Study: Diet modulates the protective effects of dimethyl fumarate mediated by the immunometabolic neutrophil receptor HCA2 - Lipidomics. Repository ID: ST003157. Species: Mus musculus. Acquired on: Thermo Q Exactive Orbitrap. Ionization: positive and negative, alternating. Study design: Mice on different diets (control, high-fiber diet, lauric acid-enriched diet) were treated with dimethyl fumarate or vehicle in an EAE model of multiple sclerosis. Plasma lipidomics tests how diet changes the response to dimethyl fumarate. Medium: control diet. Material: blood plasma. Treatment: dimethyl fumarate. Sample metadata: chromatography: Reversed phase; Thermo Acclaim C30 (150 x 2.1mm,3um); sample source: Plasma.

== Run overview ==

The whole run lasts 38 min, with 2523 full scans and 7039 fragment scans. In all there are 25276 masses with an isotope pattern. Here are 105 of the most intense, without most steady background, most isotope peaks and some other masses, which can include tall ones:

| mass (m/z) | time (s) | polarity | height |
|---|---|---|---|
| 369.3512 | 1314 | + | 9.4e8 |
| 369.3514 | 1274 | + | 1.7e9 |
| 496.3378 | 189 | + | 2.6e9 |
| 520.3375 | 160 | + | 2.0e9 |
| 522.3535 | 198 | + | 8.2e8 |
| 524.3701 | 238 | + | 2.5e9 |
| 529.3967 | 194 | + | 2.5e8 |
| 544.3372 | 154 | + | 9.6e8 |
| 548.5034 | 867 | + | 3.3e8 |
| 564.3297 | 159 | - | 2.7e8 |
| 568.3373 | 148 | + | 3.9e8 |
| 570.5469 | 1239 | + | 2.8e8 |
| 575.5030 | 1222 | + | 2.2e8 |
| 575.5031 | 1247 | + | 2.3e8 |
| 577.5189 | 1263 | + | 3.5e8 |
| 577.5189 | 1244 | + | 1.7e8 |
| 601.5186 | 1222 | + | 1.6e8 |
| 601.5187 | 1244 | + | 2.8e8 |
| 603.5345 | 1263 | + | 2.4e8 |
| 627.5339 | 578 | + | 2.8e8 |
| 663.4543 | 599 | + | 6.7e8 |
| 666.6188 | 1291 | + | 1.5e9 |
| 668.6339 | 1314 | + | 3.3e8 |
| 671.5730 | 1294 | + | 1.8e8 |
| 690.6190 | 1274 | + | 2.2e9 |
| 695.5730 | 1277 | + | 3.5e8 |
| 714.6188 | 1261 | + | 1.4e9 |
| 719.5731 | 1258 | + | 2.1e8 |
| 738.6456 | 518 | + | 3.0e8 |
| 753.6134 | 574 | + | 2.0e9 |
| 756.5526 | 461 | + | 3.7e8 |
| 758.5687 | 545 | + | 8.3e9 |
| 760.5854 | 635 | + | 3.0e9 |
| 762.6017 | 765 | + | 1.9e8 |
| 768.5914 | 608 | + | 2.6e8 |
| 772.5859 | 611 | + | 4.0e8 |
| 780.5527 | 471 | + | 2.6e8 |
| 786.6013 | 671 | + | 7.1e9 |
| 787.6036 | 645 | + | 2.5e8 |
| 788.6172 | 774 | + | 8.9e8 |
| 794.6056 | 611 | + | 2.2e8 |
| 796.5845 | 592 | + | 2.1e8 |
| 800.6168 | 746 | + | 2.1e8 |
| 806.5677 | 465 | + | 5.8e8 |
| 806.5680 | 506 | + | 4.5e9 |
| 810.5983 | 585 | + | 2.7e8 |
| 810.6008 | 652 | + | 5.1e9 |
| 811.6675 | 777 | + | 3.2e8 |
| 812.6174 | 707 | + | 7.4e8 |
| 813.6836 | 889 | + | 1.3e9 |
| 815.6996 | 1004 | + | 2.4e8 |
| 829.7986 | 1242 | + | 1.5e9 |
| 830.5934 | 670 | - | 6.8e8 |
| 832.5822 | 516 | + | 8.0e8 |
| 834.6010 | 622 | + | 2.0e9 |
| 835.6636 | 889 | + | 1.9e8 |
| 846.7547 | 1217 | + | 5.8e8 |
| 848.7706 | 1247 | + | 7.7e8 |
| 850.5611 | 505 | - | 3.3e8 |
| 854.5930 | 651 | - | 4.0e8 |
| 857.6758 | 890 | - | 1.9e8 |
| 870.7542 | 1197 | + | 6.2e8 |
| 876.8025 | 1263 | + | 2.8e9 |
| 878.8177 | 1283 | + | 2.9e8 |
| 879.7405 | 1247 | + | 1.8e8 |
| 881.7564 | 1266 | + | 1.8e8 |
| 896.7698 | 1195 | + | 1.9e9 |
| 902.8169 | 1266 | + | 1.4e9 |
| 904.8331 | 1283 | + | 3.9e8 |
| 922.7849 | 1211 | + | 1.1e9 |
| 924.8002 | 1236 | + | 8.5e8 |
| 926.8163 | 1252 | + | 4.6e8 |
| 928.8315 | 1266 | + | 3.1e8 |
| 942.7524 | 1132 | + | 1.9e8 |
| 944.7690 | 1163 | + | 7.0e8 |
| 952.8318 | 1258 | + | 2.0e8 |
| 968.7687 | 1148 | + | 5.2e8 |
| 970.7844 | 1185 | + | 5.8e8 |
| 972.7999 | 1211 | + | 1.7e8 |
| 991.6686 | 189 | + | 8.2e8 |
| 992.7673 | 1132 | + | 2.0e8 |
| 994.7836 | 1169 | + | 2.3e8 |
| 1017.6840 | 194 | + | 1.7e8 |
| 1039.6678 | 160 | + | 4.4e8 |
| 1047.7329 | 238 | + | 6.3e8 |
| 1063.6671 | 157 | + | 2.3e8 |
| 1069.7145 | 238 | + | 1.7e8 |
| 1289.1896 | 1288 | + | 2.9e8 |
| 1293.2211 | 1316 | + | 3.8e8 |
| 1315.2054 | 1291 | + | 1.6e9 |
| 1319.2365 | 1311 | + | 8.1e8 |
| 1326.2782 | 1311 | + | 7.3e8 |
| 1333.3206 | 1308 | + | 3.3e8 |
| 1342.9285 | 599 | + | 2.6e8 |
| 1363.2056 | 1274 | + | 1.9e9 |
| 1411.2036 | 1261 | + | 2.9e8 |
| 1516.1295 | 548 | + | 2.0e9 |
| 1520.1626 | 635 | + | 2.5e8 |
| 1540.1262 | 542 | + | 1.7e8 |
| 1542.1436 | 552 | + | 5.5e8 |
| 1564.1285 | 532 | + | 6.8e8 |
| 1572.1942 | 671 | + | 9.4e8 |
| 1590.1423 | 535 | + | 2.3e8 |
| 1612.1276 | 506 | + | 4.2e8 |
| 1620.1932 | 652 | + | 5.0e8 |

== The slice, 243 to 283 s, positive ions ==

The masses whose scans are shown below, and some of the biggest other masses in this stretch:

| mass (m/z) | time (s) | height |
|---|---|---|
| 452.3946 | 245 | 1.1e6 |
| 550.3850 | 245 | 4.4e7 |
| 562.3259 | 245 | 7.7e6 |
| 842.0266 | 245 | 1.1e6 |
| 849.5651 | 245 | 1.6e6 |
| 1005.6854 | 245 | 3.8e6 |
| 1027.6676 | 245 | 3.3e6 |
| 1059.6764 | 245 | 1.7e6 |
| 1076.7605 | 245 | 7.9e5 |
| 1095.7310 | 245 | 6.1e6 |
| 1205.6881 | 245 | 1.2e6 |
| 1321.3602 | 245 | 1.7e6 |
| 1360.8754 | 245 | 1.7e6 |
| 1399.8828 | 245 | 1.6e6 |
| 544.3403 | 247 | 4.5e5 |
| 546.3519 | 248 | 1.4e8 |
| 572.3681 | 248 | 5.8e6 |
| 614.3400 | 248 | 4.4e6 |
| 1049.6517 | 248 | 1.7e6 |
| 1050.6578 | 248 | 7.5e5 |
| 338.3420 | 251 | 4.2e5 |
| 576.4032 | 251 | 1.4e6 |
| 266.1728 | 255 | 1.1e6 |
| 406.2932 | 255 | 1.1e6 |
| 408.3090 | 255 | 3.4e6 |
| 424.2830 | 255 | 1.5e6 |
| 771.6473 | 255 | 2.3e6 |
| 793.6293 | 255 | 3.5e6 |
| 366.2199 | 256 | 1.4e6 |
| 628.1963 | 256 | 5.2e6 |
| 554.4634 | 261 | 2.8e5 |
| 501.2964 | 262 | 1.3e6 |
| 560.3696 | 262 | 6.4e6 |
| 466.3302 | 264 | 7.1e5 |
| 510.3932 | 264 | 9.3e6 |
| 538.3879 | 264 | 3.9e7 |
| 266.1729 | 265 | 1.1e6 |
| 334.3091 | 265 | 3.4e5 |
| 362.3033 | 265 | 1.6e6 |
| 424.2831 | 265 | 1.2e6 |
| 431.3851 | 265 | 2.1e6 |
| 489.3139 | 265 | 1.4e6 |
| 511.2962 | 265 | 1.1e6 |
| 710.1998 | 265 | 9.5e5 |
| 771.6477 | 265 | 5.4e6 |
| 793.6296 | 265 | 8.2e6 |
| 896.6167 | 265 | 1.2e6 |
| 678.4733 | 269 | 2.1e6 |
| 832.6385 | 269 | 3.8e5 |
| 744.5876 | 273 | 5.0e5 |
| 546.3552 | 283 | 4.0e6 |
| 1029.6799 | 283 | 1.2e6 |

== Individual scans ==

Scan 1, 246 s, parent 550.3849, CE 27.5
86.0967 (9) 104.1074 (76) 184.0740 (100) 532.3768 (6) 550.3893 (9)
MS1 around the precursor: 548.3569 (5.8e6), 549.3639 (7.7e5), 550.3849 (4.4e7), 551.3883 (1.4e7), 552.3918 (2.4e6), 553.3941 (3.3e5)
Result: Assigned product ions: 532.3768 C28H55NO6P+, 184.0740 C5H15NO4P+, 104.1074 C5H14NO+, 86.0967 C5H12N+. Lipid: LPC 20:1 (C28H56NO7P, [M+H]+).

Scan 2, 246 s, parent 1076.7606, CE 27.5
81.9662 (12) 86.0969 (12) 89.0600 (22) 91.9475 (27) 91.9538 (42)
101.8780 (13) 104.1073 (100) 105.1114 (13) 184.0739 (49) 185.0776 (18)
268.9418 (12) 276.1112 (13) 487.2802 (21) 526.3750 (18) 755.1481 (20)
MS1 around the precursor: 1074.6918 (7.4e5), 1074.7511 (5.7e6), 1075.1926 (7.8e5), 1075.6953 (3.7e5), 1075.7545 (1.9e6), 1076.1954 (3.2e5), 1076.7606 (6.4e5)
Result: Low-mass fragments fit 104.1073 C5H14NO+, 89.0600 C4H9O2+, 86.0969 C5H12N+. Commonly read as 104.1073 (choline), 89.0600 (polyethylene glycol unit), though other structures fit.

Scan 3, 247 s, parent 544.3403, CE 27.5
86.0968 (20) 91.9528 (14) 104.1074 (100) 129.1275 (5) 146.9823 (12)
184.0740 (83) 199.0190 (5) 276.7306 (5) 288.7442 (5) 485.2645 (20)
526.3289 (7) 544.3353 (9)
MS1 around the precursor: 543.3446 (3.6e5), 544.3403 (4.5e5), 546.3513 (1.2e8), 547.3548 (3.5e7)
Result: Likely formula C26H52NO7P ([M+Na]+, ion C26H52NNaO7P+). Likely class: Glycerophospholipids.

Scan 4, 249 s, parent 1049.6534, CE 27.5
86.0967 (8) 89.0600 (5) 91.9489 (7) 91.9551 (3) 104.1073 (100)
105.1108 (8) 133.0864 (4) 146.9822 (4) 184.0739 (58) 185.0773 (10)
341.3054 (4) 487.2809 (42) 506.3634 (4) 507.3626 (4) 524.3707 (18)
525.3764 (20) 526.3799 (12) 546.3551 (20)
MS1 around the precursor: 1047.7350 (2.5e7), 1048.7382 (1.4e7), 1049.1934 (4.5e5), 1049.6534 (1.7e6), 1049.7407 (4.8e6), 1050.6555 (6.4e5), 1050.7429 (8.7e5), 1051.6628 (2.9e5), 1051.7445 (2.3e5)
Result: Low-mass fragments fit 104.1073 C5H14NO+, 86.0967 C5H12N+. Commonly read as 104.1073 (choline), though other structures fit. The spectrum may be mixed.

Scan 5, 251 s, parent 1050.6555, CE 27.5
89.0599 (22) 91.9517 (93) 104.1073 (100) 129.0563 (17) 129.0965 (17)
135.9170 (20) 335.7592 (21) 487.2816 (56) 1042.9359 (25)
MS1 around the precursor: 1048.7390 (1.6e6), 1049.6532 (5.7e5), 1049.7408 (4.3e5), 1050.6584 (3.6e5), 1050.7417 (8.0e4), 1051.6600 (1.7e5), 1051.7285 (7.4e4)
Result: Low-mass fragments fit 104.1073 C5H14NO+, 89.0599 C4H9O2+. Commonly read as 104.1073 (choline), 89.0599 (polyethylene glycol unit), though other structures fit.

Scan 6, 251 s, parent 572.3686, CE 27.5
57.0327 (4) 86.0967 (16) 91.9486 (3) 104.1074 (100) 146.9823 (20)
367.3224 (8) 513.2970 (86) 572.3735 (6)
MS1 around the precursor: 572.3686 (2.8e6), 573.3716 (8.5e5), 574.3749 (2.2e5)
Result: Appears at about the same time as scan 1, and together they fit one molecule, C28H56NO7P, as [M+H]+ there and [M+Na]+ here. That would make the ion C28H56NNaO7P+.

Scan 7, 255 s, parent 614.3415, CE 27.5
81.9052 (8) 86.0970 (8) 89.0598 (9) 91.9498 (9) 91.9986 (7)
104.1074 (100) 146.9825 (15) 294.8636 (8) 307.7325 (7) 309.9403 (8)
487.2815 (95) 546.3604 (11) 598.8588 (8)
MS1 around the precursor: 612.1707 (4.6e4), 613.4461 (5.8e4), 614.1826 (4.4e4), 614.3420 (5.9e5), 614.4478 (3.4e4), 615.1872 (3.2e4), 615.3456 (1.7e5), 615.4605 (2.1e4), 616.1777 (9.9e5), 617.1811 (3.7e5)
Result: Low-mass fragments fit 104.1074 C5H14NO+, 89.0598 C4H9O2+, 86.0970 C5H12N+. Commonly read as 104.1074 (choline), though other structures fit.

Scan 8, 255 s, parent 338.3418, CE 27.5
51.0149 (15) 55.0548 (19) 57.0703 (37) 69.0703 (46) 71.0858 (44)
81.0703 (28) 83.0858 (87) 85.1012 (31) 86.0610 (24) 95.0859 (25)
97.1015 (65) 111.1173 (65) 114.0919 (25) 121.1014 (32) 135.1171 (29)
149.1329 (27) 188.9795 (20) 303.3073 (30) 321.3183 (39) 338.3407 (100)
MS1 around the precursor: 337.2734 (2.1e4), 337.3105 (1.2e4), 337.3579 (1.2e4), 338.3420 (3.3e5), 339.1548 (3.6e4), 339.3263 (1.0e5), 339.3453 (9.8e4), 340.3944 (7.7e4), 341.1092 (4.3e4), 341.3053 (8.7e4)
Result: Tentative: FA 22:1 amide (C22H43NO, [M+H]+). Belongs to fatty acid amide.

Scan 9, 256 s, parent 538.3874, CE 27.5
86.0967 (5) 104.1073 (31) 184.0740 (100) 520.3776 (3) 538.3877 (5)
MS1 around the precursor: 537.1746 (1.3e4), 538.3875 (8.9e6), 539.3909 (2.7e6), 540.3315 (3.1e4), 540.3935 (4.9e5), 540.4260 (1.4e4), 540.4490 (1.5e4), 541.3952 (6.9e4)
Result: Fragment formulas: 184.0740 C5H15NO4P+, 104.1073 C5H14NO+, 86.0967 C5H12N+. Lipid: LPC 19:0 (C27H56NO7P, [M+H]+).

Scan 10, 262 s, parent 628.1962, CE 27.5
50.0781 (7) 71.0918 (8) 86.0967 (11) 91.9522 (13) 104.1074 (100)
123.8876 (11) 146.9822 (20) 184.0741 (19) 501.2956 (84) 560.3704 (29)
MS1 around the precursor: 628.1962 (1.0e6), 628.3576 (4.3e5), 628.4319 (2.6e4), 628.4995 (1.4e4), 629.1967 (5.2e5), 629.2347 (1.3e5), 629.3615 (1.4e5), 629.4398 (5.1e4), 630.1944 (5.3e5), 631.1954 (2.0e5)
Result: Low-mass fragments fit 104.1074 C5H14NO+, 86.0967 C5H12N+. Commonly read as 104.1074 (choline), though other structures fit.

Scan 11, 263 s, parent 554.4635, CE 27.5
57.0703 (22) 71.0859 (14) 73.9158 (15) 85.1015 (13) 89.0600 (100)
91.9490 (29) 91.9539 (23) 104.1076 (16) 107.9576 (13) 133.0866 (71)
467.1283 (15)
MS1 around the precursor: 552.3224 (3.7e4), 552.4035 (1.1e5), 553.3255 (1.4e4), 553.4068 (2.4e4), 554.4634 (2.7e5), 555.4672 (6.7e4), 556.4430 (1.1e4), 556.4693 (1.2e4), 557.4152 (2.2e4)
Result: [M+NH4]+ of C29H60O8; a weak lead is CCCCCCCCCCCCCCCOCCOCCOCCOCCOCCOCCOCCO or something close to it.

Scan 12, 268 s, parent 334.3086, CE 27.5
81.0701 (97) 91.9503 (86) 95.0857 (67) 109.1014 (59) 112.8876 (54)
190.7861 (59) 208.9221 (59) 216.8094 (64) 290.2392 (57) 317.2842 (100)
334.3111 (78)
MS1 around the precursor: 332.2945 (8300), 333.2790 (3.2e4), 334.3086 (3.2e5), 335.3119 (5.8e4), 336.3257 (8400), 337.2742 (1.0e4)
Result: Neutral losses: NH3 to 317.2842. Ion formula probably C22H40NO+. This scan alone may not settle the call.

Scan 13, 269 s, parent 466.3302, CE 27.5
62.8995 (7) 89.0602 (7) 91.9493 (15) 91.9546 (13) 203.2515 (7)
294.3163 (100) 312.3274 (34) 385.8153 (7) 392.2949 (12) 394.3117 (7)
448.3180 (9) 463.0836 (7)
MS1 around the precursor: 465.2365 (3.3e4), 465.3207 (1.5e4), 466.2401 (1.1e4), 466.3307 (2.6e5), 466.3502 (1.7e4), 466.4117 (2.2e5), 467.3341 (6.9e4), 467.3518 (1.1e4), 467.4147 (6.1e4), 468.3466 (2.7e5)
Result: Assigned product ions: 312.3274 C20H42NO+, 294.3163 C20H40N+. Likely formula C23H48NO6P ([M+H]+, ion C23H49NO6P+). Likely class: Glycerophospholipids.

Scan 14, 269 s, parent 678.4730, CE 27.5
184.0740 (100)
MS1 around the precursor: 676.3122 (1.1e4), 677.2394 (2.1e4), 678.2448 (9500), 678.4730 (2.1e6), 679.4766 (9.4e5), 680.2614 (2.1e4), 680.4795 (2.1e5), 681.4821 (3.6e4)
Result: The ion is C35H69NO9P+. Likely class: Glycerophospholipids.

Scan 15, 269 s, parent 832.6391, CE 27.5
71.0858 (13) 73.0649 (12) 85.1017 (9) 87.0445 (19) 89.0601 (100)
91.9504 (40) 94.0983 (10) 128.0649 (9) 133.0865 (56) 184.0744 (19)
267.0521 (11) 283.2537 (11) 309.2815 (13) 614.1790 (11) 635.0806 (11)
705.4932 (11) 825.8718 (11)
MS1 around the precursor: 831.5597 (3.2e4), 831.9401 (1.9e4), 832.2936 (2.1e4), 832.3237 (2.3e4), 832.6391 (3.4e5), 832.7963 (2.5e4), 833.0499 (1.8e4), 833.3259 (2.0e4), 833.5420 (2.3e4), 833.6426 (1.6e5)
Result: Low-mass fragments fit 89.0601 C4H9O2+, 87.0445 C4H7O2+, 85.1017 C6H13+, 71.0858 C5H11+. Commonly read as 89.0601 (polyethylene glycol unit), though other structures fit.

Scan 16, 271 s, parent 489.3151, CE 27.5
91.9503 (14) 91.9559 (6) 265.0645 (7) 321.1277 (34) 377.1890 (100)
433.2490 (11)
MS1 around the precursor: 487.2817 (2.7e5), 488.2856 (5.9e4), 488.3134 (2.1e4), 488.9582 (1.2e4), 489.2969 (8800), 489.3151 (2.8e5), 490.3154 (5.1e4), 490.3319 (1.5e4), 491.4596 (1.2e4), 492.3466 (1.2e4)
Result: Likely formula C29H45O4P ([M+H]+, ion C29H46O4P+).
Ranked candidates for C29H45O4P [M+H]+:
- bis(2,4-ditert-butylphenyl) methyl phosphate, COP(=O)(Oc1ccc(C(C)(C)C)cc1C(C)(C)C)Oc1ccc(C(C)(C)C)cc1C(C)(C)C: 0.37
- other: 0.63

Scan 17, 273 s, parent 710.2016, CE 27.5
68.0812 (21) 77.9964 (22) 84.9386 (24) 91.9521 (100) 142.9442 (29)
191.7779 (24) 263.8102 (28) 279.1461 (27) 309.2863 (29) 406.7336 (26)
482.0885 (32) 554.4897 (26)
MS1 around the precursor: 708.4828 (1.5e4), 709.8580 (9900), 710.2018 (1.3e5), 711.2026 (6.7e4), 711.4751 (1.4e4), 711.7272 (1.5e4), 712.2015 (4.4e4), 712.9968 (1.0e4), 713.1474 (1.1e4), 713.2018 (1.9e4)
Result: Reads as siloxane background ion. This scan alone may not settle the call.

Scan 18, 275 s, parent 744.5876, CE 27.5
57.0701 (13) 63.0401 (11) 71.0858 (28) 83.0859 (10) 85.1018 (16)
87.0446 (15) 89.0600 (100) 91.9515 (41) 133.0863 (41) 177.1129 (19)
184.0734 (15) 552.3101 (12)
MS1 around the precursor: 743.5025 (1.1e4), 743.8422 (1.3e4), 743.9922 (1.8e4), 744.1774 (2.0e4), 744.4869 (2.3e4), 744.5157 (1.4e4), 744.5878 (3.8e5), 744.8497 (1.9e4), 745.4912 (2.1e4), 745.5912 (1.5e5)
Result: Fragments: 177.1129 C8H17O4+, 133.0863 C6H13O3+, 89.0600 C4H9O2+, 71.0858 C5H11+. [M+NH4]+ of C38H78O12; a weak lead is CCCCCCCCCCCCCCCCOCCOCCOCCOCCOCCOCCOCCOCCOCCOCCOCCO or something close to it. Likely class: Organooxygen compounds.

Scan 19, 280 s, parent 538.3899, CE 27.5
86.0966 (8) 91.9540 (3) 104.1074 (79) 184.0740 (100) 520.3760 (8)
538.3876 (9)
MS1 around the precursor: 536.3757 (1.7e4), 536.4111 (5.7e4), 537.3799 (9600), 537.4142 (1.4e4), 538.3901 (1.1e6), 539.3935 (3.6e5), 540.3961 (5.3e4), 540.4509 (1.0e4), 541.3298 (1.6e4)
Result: Tentatively the lipid LPC 19:0 (C27H56NO7P, [M+H]+).

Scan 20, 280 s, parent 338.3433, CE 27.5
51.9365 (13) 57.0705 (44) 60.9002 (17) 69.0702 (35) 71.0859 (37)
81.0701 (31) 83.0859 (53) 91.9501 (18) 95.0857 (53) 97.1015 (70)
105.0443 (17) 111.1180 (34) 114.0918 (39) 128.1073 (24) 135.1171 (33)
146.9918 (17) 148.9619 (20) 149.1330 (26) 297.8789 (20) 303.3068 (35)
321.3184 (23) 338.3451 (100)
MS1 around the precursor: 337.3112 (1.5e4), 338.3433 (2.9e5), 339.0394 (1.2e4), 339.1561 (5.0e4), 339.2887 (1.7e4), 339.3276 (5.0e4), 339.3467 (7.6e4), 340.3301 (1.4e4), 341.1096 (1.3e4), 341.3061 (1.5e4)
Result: The ion is C22H44NO+.

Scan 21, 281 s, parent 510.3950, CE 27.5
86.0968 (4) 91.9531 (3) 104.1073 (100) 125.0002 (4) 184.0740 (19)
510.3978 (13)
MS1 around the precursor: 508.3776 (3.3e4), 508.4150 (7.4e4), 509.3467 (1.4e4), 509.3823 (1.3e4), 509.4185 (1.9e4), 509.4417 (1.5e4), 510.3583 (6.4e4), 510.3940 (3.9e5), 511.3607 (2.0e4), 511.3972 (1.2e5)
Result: Assigned product ions: 184.0740 C5H15NO4P+, 125.0002 C2H6O4P+, 104.1073 C5H14NO+, 86.0968 C5H12N+. Likely the lipid LPC O-18:0 (C26H56NO6P, [M+H]+).

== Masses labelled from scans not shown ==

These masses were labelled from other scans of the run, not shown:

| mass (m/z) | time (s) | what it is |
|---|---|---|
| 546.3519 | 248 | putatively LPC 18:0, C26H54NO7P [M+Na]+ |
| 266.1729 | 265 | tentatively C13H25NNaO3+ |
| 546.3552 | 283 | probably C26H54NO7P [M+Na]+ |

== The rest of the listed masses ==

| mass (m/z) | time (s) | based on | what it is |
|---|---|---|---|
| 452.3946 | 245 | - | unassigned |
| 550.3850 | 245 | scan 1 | LPC 20:1, C28H56NO7P [M+H]+ |
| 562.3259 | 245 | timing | probably [M+K]+ of the molecule that gives 546.3519 (putatively LPC 18:0) |
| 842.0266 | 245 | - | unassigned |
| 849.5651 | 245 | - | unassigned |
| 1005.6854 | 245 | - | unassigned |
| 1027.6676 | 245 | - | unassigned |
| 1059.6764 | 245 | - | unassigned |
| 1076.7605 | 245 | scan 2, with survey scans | probably an isotope peak of 1073.7489 |
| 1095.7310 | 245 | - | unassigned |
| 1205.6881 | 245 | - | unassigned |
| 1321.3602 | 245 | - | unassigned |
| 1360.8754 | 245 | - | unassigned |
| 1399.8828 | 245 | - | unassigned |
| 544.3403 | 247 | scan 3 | probably C26H52NO7P [M+Na]+ |
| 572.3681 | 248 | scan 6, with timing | probably [M+Na]+ of the molecule that gives 550.3850 (LPC 20:1) |
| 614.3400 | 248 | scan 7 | unassigned |
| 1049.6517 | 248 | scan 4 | unassigned |
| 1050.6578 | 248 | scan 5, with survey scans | probably an isotope peak of 1049.6517 |
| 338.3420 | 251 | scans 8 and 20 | tentatively FA 22:1 amide or an isomer, C22H43NO [M+H]+, usually a lab contaminant |
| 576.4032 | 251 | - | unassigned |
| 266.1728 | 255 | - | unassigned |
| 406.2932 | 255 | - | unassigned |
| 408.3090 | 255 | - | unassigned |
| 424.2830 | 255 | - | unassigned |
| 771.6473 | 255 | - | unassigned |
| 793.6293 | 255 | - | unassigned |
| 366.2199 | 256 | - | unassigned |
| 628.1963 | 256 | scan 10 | unassigned |
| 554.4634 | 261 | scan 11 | tentatively CCCCCCCCCCCCCCCOCCOCCOCCOCCOCCOCCOCCO or an isomer, C29H60O8 [M+NH4]+, usually a lab contaminant |
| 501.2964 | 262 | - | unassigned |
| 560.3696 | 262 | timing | probably [M+Na]+ of the molecule that gives 538.3879 (LPC 19:0) |
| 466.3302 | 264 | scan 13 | probably C23H48NO6P [M+H]+ |
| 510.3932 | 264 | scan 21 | likely LPC O-18:0, C26H56NO6P [M+H]+ |
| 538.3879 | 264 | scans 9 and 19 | LPC 19:0, C27H56NO7P [M+H]+ |
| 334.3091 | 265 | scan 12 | tentatively C22H40NO+ |
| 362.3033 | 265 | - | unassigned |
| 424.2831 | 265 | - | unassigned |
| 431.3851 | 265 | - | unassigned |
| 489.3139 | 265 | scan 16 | probably C29H45O4P [M+H]+ |
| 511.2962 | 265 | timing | probably [M+Na]+ of the molecule that gives 489.3139 (C29H45O4P) |
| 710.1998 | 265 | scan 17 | probably a siloxane background ion |
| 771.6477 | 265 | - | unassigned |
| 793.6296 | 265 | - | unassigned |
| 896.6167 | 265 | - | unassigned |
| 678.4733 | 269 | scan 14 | C35H69NO9P+ |
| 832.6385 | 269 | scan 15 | unassigned |
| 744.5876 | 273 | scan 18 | tentatively CCCCCCCCCCCCCCCCOCCOCCOCCOCCOCCOCCOCCOCCOCCOCCOCCO or an isomer, C38H78O12 [M+NH4]+, usually a lab contaminant |
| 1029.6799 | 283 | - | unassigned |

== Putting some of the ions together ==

- At 245 s, 2 masses probably come from one molecule, LPC 20:1 (C28H56NO7P): 550.3850 [M+H]+ and 572.3681 [M+Na]+.
- At 248 s, 2 masses probably come from one molecule, putatively LPC 18:0 (C26H54NO7P): 546.3519 [M+Na]+ and 562.3259 [M+K]+.
- At 264 s, 2 masses probably come from one molecule, LPC 19:0 (C27H56NO7P): 538.3879 [M+H]+ and 560.3696 [M+Na]+.
- At 265 s, 2 masses probably come from one molecule, C29H45O4P: 489.3139 [M+H]+ and 511.2962 [M+Na]+.